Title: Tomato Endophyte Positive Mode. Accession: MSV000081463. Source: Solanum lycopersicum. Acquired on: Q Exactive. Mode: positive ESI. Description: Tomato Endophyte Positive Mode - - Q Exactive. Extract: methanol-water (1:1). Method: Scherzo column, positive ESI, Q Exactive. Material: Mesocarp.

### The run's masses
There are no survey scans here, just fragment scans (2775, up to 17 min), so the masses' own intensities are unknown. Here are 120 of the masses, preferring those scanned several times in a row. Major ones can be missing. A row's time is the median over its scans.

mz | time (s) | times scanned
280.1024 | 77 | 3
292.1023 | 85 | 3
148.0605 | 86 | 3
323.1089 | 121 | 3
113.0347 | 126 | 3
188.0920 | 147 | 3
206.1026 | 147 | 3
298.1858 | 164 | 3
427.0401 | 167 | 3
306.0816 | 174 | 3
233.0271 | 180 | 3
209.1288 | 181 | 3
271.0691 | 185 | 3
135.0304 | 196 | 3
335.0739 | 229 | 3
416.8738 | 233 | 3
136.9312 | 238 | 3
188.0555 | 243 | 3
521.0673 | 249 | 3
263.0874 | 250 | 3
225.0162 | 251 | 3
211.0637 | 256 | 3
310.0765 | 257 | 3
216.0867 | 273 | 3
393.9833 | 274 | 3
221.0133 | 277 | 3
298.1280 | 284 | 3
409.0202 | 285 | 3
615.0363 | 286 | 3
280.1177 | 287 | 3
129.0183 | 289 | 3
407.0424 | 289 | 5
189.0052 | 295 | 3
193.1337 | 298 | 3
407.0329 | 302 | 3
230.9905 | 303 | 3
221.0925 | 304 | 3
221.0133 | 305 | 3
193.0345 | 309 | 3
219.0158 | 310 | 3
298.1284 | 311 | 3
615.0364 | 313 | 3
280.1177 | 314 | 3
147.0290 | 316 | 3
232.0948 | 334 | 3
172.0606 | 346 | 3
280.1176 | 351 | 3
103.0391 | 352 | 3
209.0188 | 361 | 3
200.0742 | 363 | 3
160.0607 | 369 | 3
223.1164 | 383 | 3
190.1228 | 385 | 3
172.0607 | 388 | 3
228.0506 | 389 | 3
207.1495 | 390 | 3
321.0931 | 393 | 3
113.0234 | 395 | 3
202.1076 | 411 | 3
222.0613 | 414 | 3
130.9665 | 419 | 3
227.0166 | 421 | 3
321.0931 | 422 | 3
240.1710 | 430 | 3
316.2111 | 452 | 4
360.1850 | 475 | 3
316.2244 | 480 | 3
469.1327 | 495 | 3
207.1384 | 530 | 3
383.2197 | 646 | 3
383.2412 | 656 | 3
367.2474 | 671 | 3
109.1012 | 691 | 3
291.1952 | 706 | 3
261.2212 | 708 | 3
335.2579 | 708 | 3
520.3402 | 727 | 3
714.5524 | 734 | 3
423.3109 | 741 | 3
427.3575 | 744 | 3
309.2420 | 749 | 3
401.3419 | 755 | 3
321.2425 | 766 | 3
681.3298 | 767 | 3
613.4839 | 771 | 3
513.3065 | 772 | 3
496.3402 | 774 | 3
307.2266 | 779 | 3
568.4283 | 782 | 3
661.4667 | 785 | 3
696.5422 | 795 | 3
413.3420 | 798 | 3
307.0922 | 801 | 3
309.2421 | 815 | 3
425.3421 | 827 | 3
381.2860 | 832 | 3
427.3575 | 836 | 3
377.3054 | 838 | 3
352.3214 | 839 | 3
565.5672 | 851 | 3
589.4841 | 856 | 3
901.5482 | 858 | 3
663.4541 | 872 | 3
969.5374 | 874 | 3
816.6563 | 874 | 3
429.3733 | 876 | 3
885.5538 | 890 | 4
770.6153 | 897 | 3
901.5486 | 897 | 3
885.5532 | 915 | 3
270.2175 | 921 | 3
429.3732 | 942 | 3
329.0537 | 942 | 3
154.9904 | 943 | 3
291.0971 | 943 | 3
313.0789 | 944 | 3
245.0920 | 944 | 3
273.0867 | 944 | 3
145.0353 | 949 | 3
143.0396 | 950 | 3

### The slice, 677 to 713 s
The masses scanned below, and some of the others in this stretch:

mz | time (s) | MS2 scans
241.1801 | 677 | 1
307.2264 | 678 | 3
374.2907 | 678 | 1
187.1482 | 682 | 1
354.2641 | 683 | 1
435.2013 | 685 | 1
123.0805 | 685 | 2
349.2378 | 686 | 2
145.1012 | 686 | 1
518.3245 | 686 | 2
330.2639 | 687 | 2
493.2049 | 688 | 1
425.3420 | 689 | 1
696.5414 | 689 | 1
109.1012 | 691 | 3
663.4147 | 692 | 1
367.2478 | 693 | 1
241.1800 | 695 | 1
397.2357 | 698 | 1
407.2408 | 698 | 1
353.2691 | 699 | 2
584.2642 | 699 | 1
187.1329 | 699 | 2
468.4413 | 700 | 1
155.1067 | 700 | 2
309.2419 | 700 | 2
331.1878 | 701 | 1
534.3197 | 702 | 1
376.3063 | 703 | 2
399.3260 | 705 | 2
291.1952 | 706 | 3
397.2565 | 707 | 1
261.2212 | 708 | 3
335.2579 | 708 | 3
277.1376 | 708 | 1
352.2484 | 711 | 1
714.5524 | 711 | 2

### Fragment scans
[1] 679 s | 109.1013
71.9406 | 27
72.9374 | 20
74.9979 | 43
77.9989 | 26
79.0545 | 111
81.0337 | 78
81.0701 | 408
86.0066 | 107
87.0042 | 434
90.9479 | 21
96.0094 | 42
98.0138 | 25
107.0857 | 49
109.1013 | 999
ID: Ion formula C8H13+; adduct and structure open.

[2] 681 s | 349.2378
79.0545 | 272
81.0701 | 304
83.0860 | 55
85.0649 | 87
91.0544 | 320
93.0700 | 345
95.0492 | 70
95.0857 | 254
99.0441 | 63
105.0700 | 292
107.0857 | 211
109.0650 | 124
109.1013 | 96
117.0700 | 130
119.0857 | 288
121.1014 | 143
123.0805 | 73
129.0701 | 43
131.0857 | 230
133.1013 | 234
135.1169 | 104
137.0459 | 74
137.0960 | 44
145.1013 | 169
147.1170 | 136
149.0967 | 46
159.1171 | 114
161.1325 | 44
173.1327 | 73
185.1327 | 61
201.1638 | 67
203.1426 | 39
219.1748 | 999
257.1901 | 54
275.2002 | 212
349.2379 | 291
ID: Ion formula C21H33O4+; adduct and structure open. Confidence 0.98.
Peaks:
349.2379 precursor
275.2002 C18H27O2+
257.1901 C18H25O+
219.1748 C15H23O+
201.1638 C15H21+
185.1327 C14H17+
173.1327 C13H17+
161.1325 C12H17+
159.1171 C12H15+
149.0967 C10H13O+
147.1170 C11H15+
145.1013 C11H13+
137.0960 C9H13O+
135.1169 C10H15+
133.1013 C10H13+
131.0857 C10H11+
129.0701 C10H9+
123.0805 C8H11O+
121.1014 C9H13+
119.0857 C9H11+
117.0700 C9H9+
109.1013 C8H13+
109.0650 C7H9O+
107.0857 C8H11+
105.0700 C8H9+
99.0441 C5H7O2+
95.0857 C7H11+
95.0492 C6H7O+
93.0700 C7H9+
91.0544 C7H7+
85.0649 C5H9O+
83.0860 C6H11+
81.0701 C6H9+
79.0545 C6H7+

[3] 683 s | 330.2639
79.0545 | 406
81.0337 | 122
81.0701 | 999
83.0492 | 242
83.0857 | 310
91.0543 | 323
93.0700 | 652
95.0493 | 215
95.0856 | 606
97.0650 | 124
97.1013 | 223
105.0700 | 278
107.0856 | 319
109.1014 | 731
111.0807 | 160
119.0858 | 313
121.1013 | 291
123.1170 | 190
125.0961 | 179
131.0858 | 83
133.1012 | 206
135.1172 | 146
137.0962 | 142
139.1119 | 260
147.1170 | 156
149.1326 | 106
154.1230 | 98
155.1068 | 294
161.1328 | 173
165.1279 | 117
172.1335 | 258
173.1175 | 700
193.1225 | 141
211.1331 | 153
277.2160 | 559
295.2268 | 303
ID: Ion formula C18H36NO4+; adduct and structure open. Confidence 1.00.
Peaks:
295.2268 C18H31O3+
277.2160 C18H29O2+
173.1175 C9H17O3+
172.1335 C9H18NO2+
165.1279 C11H17O+
161.1328 C12H17+
155.1068 C9H15O2+
154.1230 C9H16NO+
149.1326 C11H17+
147.1170 C11H15+
139.1119 C9H15O+
137.0962 C9H13O+
135.1172 C10H15+
133.1012 C10H13+
131.0858 C10H11+
125.0961 C8H13O+
123.1170 C9H15+
121.1013 C9H13+
119.0858 C9H11+
111.0807 C7H11O+
109.1014 C8H13+
107.0856 C8H11+
105.0700 C8H9+
97.1013 C7H13+
97.0650 C6H9O+
95.0856 C7H11+
95.0493 C6H7O+
93.0700 C7H9+
91.0543 C7H7+
83.0857 C6H11+
83.0492 C5H7O+
81.0701 C6H9+
81.0337 C5H5O+
79.0545 C6H7+

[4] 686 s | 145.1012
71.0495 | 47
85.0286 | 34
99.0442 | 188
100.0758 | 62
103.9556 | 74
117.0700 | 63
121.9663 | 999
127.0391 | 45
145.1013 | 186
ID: Ion formula C11H13+; adduct and structure open. May be an in-source fragment. Much of the strong signal is not assigned to this ion.

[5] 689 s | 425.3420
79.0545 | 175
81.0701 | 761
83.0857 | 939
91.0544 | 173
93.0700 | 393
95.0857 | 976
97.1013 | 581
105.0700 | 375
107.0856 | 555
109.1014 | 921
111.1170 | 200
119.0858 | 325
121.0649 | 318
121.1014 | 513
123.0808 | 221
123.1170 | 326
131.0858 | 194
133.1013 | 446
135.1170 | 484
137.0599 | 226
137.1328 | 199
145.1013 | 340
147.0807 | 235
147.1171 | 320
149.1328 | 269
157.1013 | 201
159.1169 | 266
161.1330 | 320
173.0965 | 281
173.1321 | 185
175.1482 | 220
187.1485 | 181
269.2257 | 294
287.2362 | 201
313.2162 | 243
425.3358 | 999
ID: Ranked ion formulas (unconfirmed): C29H45O2+ 0.89. Assuming C29H45O2+: assigned ions: 313.2162 C21H29O2+, 287.2362 C20H31O+, 269.2257 C20H29+, 187.1485 C14H19+, 175.1482 C13H19+, 173.1321 C13H17+, 173.0965 C12H13O+, 161.1330 C12H17+, 159.1169 C12H15+, 157.1013 C12H13+, 149.1328 C11H17+, 147.1171 C11H15+, 147.0807 C10H11O+, 145.1013 C11H13+, 137.1328 C10H17+, 137.0599 C8H9O2+, 135.1170 C10H15+, 133.1013 C10H13+, 131.0858 C10H11+, 123.1170 C9H15+, 123.0808 C8H11O+, 121.1014 C9H13+, 121.0649 C8H9O+, 119.0858 C9H11+, 111.1170 C8H15+, 109.1014 C8H13+, 107.0856 C8H11+, 105.0700 C8H9+, 97.1013 C7H13+, 95.0857 C7H11+, 93.0700 C7H9+, 91.0544 C7H7+, 83.0857 C6H11+, 81.0701 C6H9+, 79.0545 C6H7+. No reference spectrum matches.

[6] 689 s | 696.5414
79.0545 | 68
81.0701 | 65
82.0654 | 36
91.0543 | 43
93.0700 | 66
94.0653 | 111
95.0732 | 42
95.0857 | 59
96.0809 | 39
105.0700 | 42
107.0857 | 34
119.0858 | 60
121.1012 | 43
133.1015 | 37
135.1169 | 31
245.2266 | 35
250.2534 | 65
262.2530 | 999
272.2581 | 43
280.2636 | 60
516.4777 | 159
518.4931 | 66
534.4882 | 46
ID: A weak lead: HexCer 34:3;O2, C40H73NO8, [M+H]+. Confidence 0.56.
Peaks:
534.4882 C34H64NO3+
518.4931 C34H64NO2+
516.4777 C34H62NO2+
280.2636 C18H34NO+
272.2581 C16H34NO2+
262.2530 C18H32N+
250.2534 C17H32N+
121.1012 C9H13+
119.0858 C9H11+
105.0700 C8H9+
95.0857 C7H11+
94.0653 C6H8N+
93.0700 C7H9+
91.0543 C7H7+
81.0701 C6H9+
79.0545 C6H7+

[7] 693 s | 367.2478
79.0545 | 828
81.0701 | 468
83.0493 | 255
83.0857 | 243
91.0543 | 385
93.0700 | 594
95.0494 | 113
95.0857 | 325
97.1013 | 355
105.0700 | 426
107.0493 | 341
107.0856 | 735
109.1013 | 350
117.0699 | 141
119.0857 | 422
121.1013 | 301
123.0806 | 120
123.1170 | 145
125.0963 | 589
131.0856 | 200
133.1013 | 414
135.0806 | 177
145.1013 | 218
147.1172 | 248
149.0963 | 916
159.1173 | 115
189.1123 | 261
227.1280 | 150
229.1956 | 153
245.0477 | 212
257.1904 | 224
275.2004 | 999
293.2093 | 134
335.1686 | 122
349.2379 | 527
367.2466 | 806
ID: A weak lead: MG 18:4;O, C21H34O5, [M+H]+. Confidence 0.71.
Peaks:
367.2466 precursor
349.2379 C21H33O4+
275.2004 C18H27O2+
257.1904 C18H25O+
229.1956 C17H25+
227.1280 C12H19O4+
189.1123 C9H17O4+
159.1173 C12H15+
149.0963 C10H13O+
147.1172 C11H15+
145.1013 C11H13+
135.0806 C9H11O+
133.1013 C10H13+
131.0856 C10H11+
125.0963 C8H13O+
123.1170 C9H15+
123.0806 C8H11O+
121.1013 C9H13+
119.0857 C9H11+
117.0699 C9H9+
109.1013 C8H13+
107.0856 C8H11+
107.0493 C7H7O+
105.0700 C8H9+
97.1013 C7H13+
95.0857 C7H11+
95.0494 C6H7O+
93.0700 C7H9+
91.0543 C7H7+
83.0857 C6H11+
83.0493 C5H7O+
81.0701 C6H9+
79.0545 C6H7+

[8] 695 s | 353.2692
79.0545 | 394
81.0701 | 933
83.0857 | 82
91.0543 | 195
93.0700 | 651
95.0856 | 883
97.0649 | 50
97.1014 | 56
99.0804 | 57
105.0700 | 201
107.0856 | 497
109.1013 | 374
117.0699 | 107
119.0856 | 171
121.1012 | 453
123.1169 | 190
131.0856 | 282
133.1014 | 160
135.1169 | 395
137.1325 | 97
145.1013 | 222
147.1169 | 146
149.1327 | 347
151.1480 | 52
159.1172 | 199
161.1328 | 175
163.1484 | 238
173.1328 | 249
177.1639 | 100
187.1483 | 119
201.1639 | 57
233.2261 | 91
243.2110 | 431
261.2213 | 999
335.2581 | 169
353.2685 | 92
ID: A weak lead: MG 18:3, C21H36O4, [M+H]+. Confidence 0.57.
Peaks:
353.2685 precursor
335.2581 C21H35O3+
261.2213 C18H29O+
243.2110 C18H27+
233.2261 C17H29+
187.1483 C14H19+
177.1639 C13H21+
173.1328 C13H17+
163.1484 C12H19+
161.1328 C12H17+
159.1172 C12H15+
151.1480 C11H19+
149.1327 C11H17+
147.1169 C11H15+
145.1013 C11H13+
137.1325 C10H17+
135.1169 C10H15+
133.1014 C10H13+
131.0856 C10H11+
123.1169 C9H15+
121.1012 C9H13+
119.0856 C9H11+
117.0699 C9H9+
109.1013 C8H13+
107.0856 C8H11+
105.0700 C8H9+
99.0804 C6H11O+
97.1014 C7H13+
97.0649 C6H9O+
95.0856 C7H11+
93.0700 C7H9+
91.0543 C7H7+
83.0857 C6H11+
81.0701 C6H9+
79.0545 C6H7+

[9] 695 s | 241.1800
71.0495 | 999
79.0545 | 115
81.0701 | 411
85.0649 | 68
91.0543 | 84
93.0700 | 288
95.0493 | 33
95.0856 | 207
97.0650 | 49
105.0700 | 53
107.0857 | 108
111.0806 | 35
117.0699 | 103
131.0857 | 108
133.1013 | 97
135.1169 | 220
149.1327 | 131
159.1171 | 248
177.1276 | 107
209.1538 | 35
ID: C14H25O3+; most likely C14H24O3 as [M+H]+. No structure assigned. Confidence 0.87.
Peaks:
177.1276 C12H17O+
159.1171 C12H15+
149.1327 C11H17+
135.1169 C10H15+
131.0857 C10H11+
117.0699 C9H9+
107.0857 C8H11+
105.0700 C8H9+
97.0650 C6H9O+
95.0856 C7H11+
93.0700 C7H9+
91.0543 C7H7+
85.0649 C5H9O+
81.0701 C6H9+
79.0545 C6H7+
71.0495 C4H7O+
Structure candidates for C14H24O3 [M+H]+, most likely first:
methyl 12-methoxydodeca-9,11-dienoate, COC=CC=CCCCCCCCC(=O)OC, p=0.21
not listed, p=0.79

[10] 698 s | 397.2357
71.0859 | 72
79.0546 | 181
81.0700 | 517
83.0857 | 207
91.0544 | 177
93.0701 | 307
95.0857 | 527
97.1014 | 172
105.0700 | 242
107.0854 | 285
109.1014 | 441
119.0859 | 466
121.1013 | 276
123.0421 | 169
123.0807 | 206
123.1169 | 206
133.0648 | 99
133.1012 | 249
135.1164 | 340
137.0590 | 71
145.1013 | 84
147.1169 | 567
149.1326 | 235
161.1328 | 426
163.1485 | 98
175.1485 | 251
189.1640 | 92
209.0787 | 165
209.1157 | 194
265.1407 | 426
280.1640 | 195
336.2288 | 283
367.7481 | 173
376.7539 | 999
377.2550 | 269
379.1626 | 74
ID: Low-mass fragments fit 163.1485 C12H19+, 161.1328 C12H17+, 149.1326 C11H17+, 147.1169 C11H15+, 145.1013 C11H13+, 135.1164 C10H15+, 133.1012 C10H13+, 123.1169 C9H15+, 123.0807 C8H11O+, 121.1013 C9H13+, 119.0859 C9H11+, 109.1014 C8H13+, 107.0854 C8H11+, 105.0700 C8H9+, 97.1014 C7H13+, 95.0857 C7H11+, 93.0701 C7H9+, 91.0544 C7H7+, 83.0857 C6H11+, 81.0700 C6H9+, 79.0546 C6H7+, 71.0859 C5H11+. No confident formula. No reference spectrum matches.

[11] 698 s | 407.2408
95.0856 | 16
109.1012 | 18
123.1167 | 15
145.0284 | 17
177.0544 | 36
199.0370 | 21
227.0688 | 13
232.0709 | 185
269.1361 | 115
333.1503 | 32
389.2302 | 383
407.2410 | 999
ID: C21H36NaO6+; most likely C21H36O6 as [M+Na]+. No structure assigned. Confidence 0.89.
Peaks:
407.2410 precursor
389.2302 C21H34NaO5+
269.1361 C12H22NaO5+
177.0544 C10H9O3+
145.0284 C9H5O2+
109.1012 C8H13+
95.0856 C7H11+

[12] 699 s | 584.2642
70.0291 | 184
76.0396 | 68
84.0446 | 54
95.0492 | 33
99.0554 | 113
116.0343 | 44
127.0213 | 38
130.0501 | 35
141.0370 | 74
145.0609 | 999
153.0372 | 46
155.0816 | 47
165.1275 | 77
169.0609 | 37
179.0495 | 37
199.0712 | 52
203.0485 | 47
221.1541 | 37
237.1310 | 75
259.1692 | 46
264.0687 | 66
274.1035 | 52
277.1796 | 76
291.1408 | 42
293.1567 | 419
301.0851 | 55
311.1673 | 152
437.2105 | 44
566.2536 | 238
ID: Losses from the precursor: H2O to 566.2536. Low-mass fragments fit 145.0609 C5H9N2O3+, 99.0554 C4H7N2O+, 84.0446 C4H6NO+, 76.0396 C2H6NO2+, 70.0291 C3H4NO+. No confident formula. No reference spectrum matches.

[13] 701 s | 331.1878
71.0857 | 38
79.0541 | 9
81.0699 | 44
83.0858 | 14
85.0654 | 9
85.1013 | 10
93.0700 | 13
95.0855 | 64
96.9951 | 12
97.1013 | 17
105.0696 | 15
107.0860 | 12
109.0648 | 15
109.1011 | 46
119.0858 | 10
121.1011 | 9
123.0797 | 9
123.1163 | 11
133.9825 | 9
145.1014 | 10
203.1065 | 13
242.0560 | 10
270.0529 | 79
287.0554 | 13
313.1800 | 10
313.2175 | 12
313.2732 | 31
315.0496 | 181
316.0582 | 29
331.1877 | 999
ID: Best ion formula, uncertain: C18H28NaO4+.

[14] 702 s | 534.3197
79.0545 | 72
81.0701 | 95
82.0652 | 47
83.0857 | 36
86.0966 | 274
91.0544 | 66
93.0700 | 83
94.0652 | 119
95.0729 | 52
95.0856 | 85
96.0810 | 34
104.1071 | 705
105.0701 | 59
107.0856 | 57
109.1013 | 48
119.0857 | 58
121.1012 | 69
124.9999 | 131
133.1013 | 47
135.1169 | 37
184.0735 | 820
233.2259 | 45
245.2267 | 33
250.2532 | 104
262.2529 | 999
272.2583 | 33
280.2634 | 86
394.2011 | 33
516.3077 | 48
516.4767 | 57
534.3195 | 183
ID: Likely the lipid PC 18:2 (C26H48NO8P, [M+H]+). Confidence 0.75.
Peaks:
534.3195 precursor
516.3077 C26H47NO7P+
280.2634 C18H34NO+
262.2529 C18H32N+
250.2532 C17H32N+
233.2259 C17H29+
184.0735 C5H15NO4P+
133.1013 C10H13+
124.9999 C2H6O4P+
121.1012 C9H13+
119.0857 C9H11+
109.1013 C8H13+
107.0856 C8H11+
105.0701 C8H9+
104.1071 C5H14NO+
95.0856 C7H11+
94.0652 C6H8N+
93.0700 C7H9+
91.0544 C7H7+
86.0966 C5H12N+
82.0652 C5H8N+
81.0701 C6H9+
79.0545 C6H7+

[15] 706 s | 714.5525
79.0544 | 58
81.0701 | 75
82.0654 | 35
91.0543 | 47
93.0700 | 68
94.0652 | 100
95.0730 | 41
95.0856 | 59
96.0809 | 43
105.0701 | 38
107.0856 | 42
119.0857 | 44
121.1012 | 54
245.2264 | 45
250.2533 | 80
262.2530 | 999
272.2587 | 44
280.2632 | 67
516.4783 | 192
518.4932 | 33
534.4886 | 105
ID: A weak lead: HexCer 34:2;O3, C40H75NO9, [M+H]+. Confidence 0.62.
Peaks:
534.4886 C34H64NO3+
516.4783 C34H62NO2+
280.2632 C18H34NO+
272.2587 C16H34NO2+
262.2530 C18H32N+
250.2533 C17H32N+
245.2264 C18H29+
121.1012 C9H13+
119.0857 C9H11+
107.0856 C8H11+
96.0809 C6H10N+
95.0856 C7H11+
94.0652 C6H8N+
93.0700 C7H9+
91.0543 C7H7+
81.0701 C6H9+
79.0544 C6H7+

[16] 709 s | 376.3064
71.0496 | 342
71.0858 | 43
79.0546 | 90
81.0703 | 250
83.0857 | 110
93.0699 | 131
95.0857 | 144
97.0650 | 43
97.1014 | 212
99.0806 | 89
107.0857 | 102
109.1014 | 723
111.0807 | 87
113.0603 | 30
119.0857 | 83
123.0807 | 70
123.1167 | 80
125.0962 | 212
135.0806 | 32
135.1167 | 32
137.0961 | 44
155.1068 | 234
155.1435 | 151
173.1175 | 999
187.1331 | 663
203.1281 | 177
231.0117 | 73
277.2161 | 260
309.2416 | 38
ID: C20H42NO5+; most likely C20H38O5 as [M+NH4]+. No structure assigned. Confidence 0.87. Likely class: Fatty Acyls.
Peaks:
277.2161 C18H29O2+
203.1281 C10H19O4+
187.1331 C10H19O3+
173.1175 C9H17O3+
155.1435 C10H19O+
155.1068 C9H15O2+
137.0961 C9H13O+
125.0962 C8H13O+
123.1167 C9H15+
123.0807 C8H11O+
119.0857 C9H11+
111.0807 C7H11O+
109.1014 C8H13+
107.0857 C8H11+
99.0806 C6H11O+
97.1014 C7H13+
97.0650 C6H9O+
95.0857 C7H11+
93.0699 C7H9+
83.0857 C6H11+
81.0703 C6H9+
79.0546 C6H7+
71.0858 C5H11+
71.0496 C4H7O+

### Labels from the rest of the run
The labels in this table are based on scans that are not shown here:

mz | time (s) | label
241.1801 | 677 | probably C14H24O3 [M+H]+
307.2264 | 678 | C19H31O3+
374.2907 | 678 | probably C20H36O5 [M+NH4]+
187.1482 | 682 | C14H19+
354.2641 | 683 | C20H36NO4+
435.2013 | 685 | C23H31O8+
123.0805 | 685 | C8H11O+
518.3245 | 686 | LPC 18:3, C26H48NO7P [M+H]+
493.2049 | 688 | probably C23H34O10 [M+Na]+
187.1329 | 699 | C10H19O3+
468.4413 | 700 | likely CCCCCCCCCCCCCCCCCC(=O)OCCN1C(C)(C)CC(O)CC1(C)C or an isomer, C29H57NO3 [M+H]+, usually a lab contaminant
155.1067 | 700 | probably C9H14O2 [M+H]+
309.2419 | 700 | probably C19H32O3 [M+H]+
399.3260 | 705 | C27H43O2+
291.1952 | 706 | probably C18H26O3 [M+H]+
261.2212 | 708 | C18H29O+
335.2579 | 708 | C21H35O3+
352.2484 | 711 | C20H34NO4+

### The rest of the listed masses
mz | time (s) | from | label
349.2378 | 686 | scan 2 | C21H33O4+
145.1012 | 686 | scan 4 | probably C11H13+ (the spectrum may be mixed)
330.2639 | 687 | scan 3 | C18H36NO4+
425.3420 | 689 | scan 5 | unlabelled
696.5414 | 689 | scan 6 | tentatively HexCer 34:3;O2, C40H73NO8 [M+H]+
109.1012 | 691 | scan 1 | probably C8H13+
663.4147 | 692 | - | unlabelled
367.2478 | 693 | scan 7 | tentatively MG 18:4;O, C21H34O5 [M+H]+
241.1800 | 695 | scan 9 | probably C14H24O3 [M+H]+
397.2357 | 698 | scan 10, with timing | probably [M+K]+ of the molecule that gives 376.3063 (C20H38O5)
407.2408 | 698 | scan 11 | probably C21H36O6 [M+Na]+
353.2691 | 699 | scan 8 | tentatively MG 18:3, C21H36O4 [M+H]+
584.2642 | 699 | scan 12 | unlabelled
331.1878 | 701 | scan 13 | tentatively C18H28NaO4+
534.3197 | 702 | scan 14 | likely PC 18:2, C26H48NO8P [M+H]+
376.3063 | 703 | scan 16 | probably C20H38O5 [M+NH4]+
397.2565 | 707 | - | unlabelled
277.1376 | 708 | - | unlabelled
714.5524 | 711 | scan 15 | tentatively HexCer 34:2;O3, C40H75NO9 [M+H]+

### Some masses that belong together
- At 703 s, 2 masses probably come from one molecule, C20H38O5: 376.3063 [M+NH4]+ and 397.2357 [M+K]+.